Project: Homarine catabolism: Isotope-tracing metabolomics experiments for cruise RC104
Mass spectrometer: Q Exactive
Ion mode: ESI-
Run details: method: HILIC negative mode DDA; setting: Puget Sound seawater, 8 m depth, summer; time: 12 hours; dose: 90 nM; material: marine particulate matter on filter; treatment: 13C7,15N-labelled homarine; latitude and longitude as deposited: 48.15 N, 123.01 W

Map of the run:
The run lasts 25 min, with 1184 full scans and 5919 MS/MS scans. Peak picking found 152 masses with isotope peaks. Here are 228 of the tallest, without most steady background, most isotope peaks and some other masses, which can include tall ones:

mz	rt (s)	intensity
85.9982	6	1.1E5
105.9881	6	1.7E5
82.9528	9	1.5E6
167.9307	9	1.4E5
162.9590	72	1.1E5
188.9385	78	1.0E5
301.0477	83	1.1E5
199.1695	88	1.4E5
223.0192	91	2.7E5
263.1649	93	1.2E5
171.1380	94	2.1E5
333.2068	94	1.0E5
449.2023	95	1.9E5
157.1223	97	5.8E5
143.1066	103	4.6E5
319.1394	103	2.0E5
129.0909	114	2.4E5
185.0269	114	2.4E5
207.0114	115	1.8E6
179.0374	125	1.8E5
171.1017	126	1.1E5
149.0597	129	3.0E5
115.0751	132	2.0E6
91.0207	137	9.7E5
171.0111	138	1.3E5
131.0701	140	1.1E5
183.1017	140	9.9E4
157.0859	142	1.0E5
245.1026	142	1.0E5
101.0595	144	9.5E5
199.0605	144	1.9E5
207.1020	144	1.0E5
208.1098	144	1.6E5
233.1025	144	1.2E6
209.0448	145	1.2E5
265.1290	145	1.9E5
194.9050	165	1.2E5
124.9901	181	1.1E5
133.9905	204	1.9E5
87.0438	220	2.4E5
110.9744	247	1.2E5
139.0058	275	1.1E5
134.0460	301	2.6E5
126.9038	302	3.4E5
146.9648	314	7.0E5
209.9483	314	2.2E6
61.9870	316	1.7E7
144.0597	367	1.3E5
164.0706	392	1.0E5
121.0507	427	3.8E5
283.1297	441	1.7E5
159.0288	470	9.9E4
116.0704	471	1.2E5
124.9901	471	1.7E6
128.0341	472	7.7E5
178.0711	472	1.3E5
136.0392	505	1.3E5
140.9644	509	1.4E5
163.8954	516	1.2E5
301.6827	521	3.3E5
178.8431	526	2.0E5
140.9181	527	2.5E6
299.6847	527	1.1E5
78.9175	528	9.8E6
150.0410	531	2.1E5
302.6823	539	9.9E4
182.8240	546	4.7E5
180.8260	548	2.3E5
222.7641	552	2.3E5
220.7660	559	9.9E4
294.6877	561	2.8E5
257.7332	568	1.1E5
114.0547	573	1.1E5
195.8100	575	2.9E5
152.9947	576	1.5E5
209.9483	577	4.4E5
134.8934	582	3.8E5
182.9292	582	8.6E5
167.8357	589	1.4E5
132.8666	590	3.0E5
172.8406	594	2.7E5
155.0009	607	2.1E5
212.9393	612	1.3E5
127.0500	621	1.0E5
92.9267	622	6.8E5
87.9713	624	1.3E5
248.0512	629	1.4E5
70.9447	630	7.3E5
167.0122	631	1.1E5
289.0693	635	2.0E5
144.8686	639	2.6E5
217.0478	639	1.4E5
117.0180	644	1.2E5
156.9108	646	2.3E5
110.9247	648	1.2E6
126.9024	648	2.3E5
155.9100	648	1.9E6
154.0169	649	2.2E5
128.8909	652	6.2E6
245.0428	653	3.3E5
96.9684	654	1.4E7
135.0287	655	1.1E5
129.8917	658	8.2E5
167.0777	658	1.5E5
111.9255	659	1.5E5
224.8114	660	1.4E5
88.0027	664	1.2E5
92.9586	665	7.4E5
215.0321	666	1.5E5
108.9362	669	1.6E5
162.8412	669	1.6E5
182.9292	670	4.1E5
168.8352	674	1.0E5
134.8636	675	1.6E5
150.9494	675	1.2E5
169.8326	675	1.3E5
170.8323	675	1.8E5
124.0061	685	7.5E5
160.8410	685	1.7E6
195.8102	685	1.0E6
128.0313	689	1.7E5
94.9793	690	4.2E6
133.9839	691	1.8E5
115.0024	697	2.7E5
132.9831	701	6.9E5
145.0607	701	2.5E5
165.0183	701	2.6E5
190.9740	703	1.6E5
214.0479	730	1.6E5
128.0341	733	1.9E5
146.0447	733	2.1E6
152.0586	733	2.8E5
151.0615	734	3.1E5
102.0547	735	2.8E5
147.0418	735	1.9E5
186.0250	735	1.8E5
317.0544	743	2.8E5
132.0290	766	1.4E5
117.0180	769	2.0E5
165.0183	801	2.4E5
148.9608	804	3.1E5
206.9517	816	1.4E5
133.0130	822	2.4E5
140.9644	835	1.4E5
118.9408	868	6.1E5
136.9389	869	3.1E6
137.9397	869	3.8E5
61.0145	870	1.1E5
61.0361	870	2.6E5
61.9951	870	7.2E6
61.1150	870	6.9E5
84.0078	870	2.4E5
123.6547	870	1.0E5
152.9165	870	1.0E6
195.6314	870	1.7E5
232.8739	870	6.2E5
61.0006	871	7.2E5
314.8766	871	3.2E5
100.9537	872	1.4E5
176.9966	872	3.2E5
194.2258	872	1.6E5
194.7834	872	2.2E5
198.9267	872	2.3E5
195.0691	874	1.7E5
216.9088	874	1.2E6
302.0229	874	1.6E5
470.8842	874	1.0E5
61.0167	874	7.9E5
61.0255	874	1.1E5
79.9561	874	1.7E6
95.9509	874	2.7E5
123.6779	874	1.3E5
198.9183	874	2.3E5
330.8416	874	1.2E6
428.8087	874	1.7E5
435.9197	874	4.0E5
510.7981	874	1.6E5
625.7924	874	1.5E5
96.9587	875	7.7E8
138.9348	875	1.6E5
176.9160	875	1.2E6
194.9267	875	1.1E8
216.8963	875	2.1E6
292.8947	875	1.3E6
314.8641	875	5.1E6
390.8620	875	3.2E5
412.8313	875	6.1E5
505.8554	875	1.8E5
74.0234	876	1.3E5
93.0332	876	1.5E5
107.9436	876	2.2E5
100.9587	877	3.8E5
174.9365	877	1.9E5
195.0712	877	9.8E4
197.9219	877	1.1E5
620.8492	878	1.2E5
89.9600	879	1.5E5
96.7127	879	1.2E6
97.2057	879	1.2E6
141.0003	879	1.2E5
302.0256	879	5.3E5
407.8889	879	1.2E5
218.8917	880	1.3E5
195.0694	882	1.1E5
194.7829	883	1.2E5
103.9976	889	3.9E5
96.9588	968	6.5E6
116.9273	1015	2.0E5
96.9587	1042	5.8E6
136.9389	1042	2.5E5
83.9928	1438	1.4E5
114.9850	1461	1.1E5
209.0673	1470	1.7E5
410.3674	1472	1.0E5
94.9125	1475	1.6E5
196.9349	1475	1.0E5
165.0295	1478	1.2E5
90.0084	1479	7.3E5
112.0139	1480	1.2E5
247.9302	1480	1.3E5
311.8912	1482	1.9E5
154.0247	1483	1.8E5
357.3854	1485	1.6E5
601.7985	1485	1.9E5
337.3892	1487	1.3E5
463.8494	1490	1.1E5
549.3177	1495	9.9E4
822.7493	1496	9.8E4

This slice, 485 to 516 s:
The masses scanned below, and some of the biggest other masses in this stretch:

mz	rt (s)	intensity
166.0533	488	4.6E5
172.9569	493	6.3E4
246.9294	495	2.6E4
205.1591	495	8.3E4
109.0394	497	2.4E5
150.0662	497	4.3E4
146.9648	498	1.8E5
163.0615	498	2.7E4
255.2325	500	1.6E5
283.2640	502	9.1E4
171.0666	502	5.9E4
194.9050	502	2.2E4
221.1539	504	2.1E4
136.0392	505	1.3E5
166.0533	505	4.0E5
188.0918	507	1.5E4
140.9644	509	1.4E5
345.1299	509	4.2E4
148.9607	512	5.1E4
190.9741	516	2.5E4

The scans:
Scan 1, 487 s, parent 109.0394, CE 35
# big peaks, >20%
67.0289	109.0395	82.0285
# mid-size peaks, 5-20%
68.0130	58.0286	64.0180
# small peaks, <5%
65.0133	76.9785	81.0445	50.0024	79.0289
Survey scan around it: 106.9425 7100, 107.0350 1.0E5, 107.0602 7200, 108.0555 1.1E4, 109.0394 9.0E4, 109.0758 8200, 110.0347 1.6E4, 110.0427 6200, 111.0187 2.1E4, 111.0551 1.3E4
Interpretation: Precursor loses HCN to 82.0285, C2H2O to 67.0289.

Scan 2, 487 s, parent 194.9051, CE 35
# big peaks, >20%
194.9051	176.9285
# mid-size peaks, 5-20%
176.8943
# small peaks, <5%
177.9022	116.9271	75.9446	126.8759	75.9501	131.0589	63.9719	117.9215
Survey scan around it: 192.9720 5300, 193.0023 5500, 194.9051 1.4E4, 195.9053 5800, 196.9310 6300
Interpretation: Reads as inorganic or metal-containing ion. Estimated probability 0.80.

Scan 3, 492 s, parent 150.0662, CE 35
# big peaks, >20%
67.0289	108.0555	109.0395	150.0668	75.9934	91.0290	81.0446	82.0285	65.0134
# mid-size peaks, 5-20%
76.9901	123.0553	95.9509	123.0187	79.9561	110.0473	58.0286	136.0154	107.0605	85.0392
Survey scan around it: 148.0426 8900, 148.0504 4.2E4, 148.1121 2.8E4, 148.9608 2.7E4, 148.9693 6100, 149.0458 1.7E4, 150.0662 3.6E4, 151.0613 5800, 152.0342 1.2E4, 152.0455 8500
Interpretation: Precursor loses HCN to 123.0553, C2H2O to 108.0555.

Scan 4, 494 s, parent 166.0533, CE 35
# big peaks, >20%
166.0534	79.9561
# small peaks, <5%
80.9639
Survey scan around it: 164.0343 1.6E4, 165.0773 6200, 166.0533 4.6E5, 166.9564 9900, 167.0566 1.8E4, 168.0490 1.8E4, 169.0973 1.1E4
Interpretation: Reads as inorganic or metal-containing ion. This scan alone may not settle the call. Estimated probability 0.78.

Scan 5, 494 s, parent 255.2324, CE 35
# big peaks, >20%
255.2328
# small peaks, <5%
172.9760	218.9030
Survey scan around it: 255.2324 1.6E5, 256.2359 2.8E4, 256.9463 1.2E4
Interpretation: Ion formula C16H31O2-; adduct and structure open. This scan alone may not settle the call.

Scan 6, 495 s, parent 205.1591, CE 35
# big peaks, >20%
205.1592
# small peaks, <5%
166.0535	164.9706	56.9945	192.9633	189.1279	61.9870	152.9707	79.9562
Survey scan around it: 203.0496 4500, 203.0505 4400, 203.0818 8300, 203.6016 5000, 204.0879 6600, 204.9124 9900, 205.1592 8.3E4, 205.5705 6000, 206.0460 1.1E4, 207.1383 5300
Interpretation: Tentative composition C14H21O-. This scan alone may not settle the call.

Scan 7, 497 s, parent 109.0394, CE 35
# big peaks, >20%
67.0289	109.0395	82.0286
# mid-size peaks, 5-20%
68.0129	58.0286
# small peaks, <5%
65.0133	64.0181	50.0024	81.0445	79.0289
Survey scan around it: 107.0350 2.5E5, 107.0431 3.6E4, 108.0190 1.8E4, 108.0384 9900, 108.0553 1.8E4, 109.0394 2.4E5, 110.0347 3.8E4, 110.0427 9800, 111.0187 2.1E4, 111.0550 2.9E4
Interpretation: Precursor loses HCN to 82.0286, C2H2O to 67.0289.

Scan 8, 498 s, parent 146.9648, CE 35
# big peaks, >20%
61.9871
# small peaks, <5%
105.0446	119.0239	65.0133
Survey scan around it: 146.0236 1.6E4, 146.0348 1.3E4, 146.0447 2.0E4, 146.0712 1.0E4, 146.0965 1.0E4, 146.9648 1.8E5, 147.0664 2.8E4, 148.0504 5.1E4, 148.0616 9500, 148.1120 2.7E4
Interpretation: Reads as inorganic or metal-containing ion. This scan alone may not settle the call. Estimated probability 0.78.

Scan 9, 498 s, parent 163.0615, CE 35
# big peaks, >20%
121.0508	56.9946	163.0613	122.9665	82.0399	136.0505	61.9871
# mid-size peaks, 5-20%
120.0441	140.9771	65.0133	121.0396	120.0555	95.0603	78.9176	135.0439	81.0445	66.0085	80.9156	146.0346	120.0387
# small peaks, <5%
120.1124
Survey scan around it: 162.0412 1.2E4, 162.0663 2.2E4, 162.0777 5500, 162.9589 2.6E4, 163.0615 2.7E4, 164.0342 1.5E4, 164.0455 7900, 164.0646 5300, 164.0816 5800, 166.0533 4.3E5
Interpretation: Precursor loses C2H2O to 121.0508. The spectrum may be mixed.

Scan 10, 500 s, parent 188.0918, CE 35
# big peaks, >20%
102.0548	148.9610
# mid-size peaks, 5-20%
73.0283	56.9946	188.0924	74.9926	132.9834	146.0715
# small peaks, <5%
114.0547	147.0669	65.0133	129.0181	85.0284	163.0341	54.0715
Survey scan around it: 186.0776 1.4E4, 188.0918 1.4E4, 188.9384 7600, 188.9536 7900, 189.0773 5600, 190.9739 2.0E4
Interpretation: Ion C8H14NO4-, likely [M-H]- of C8H15NO4; structure open.

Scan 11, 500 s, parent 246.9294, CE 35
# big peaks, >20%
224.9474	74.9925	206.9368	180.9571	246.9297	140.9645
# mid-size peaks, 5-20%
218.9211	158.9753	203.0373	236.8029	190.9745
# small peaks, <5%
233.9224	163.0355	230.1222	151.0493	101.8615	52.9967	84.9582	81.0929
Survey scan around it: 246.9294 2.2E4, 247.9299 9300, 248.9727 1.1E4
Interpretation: Reads as inorganic or metal-containing ion. Estimated probability 0.80.

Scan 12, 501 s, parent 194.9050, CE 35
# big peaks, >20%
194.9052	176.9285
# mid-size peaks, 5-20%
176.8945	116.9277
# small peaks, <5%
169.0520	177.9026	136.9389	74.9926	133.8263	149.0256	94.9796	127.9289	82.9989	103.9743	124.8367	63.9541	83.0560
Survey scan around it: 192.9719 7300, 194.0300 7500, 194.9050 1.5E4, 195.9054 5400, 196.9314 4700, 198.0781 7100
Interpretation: Reads as inorganic or metal-containing ion. Estimated probability 0.80.

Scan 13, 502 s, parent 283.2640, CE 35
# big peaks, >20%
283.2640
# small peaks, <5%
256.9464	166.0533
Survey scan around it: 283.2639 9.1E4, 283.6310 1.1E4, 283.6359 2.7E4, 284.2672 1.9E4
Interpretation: Ion formula C18H35O2-; adduct and structure open. This scan alone may not settle the call.

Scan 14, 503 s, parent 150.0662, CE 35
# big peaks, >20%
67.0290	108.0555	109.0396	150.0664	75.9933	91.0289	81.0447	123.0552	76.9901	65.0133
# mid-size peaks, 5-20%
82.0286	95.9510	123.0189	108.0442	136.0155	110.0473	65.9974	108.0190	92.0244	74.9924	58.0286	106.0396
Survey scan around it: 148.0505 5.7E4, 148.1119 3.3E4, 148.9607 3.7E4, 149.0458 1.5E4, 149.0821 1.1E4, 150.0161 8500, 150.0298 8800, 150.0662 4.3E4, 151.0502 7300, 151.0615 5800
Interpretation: Precursor loses HCN to 123.0552, C2H2O to 108.0555.

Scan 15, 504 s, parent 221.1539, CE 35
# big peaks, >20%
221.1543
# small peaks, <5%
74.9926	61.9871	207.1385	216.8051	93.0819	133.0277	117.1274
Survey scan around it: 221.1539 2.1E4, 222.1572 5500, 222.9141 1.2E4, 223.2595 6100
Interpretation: Tentative composition C14H21O2-. Possibly formed in the source.

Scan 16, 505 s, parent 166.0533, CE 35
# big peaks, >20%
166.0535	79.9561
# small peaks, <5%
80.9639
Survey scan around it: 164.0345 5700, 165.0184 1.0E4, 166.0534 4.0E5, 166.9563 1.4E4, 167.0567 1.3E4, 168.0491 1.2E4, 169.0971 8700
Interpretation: Reads as inorganic or metal-containing ion. Estimated probability 0.80.

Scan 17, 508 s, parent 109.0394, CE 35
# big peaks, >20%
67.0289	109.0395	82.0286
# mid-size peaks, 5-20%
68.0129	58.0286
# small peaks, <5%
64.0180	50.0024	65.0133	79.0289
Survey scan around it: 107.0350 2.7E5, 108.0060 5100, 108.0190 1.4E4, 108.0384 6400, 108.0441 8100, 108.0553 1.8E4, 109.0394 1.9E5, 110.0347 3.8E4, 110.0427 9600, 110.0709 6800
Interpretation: Precursor loses HCN to 82.0286, C2H2O to 67.0289.

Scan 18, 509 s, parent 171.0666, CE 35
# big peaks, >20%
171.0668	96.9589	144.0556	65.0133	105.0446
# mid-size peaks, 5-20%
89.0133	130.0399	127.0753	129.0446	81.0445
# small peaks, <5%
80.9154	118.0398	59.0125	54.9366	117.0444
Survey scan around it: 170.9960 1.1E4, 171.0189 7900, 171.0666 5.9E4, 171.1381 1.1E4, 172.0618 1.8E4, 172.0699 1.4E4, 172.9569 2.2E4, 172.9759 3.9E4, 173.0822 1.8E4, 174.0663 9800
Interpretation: Ion formula C9H7N4-; adduct and structure open. Possibly formed in the source.

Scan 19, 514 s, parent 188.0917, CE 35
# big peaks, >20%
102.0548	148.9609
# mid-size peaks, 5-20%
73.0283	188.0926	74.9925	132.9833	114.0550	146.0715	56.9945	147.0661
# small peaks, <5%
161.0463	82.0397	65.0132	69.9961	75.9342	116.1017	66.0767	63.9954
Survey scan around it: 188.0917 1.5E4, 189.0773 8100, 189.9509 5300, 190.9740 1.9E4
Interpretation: Ion C8H14NO4-, likely [M-H]- of C8H15NO4; structure open.

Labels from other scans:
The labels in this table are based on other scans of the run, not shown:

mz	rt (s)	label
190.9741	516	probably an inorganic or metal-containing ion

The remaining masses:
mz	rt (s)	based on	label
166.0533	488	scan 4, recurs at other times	probably an inorganic or metal-containing ion (perhaps background, or a peak's tail)
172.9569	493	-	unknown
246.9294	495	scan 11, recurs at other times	probably an inorganic or metal-containing ion (perhaps background, or a peak's tail)
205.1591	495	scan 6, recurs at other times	tentatively C14H21O- (perhaps background, or a peak's tail)
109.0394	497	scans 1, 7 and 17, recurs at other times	unknown (perhaps background, or a peak's tail)
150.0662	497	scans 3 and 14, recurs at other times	unknown (perhaps background, or a peak's tail)
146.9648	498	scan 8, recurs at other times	probably an inorganic or metal-containing ion (perhaps background, or a peak's tail)
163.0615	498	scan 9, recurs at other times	unknown (perhaps background, or a peak's tail)
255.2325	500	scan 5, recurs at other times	probably C16H31O2- (perhaps background, or a peak's tail)
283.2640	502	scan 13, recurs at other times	probably C18H35O2- (perhaps background, or a peak's tail)
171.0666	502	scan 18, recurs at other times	probably C9H7N4- (perhaps background, or a peak's tail)
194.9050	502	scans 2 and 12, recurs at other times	probably an inorganic or metal-containing ion (perhaps background, or a peak's tail)
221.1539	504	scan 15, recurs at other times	tentatively C14H21O2- (perhaps background, or a peak's tail)
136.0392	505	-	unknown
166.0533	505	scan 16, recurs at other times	probably an inorganic or metal-containing ion (perhaps background, or a peak's tail)
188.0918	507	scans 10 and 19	probably C8H15NO4 [M-H]-
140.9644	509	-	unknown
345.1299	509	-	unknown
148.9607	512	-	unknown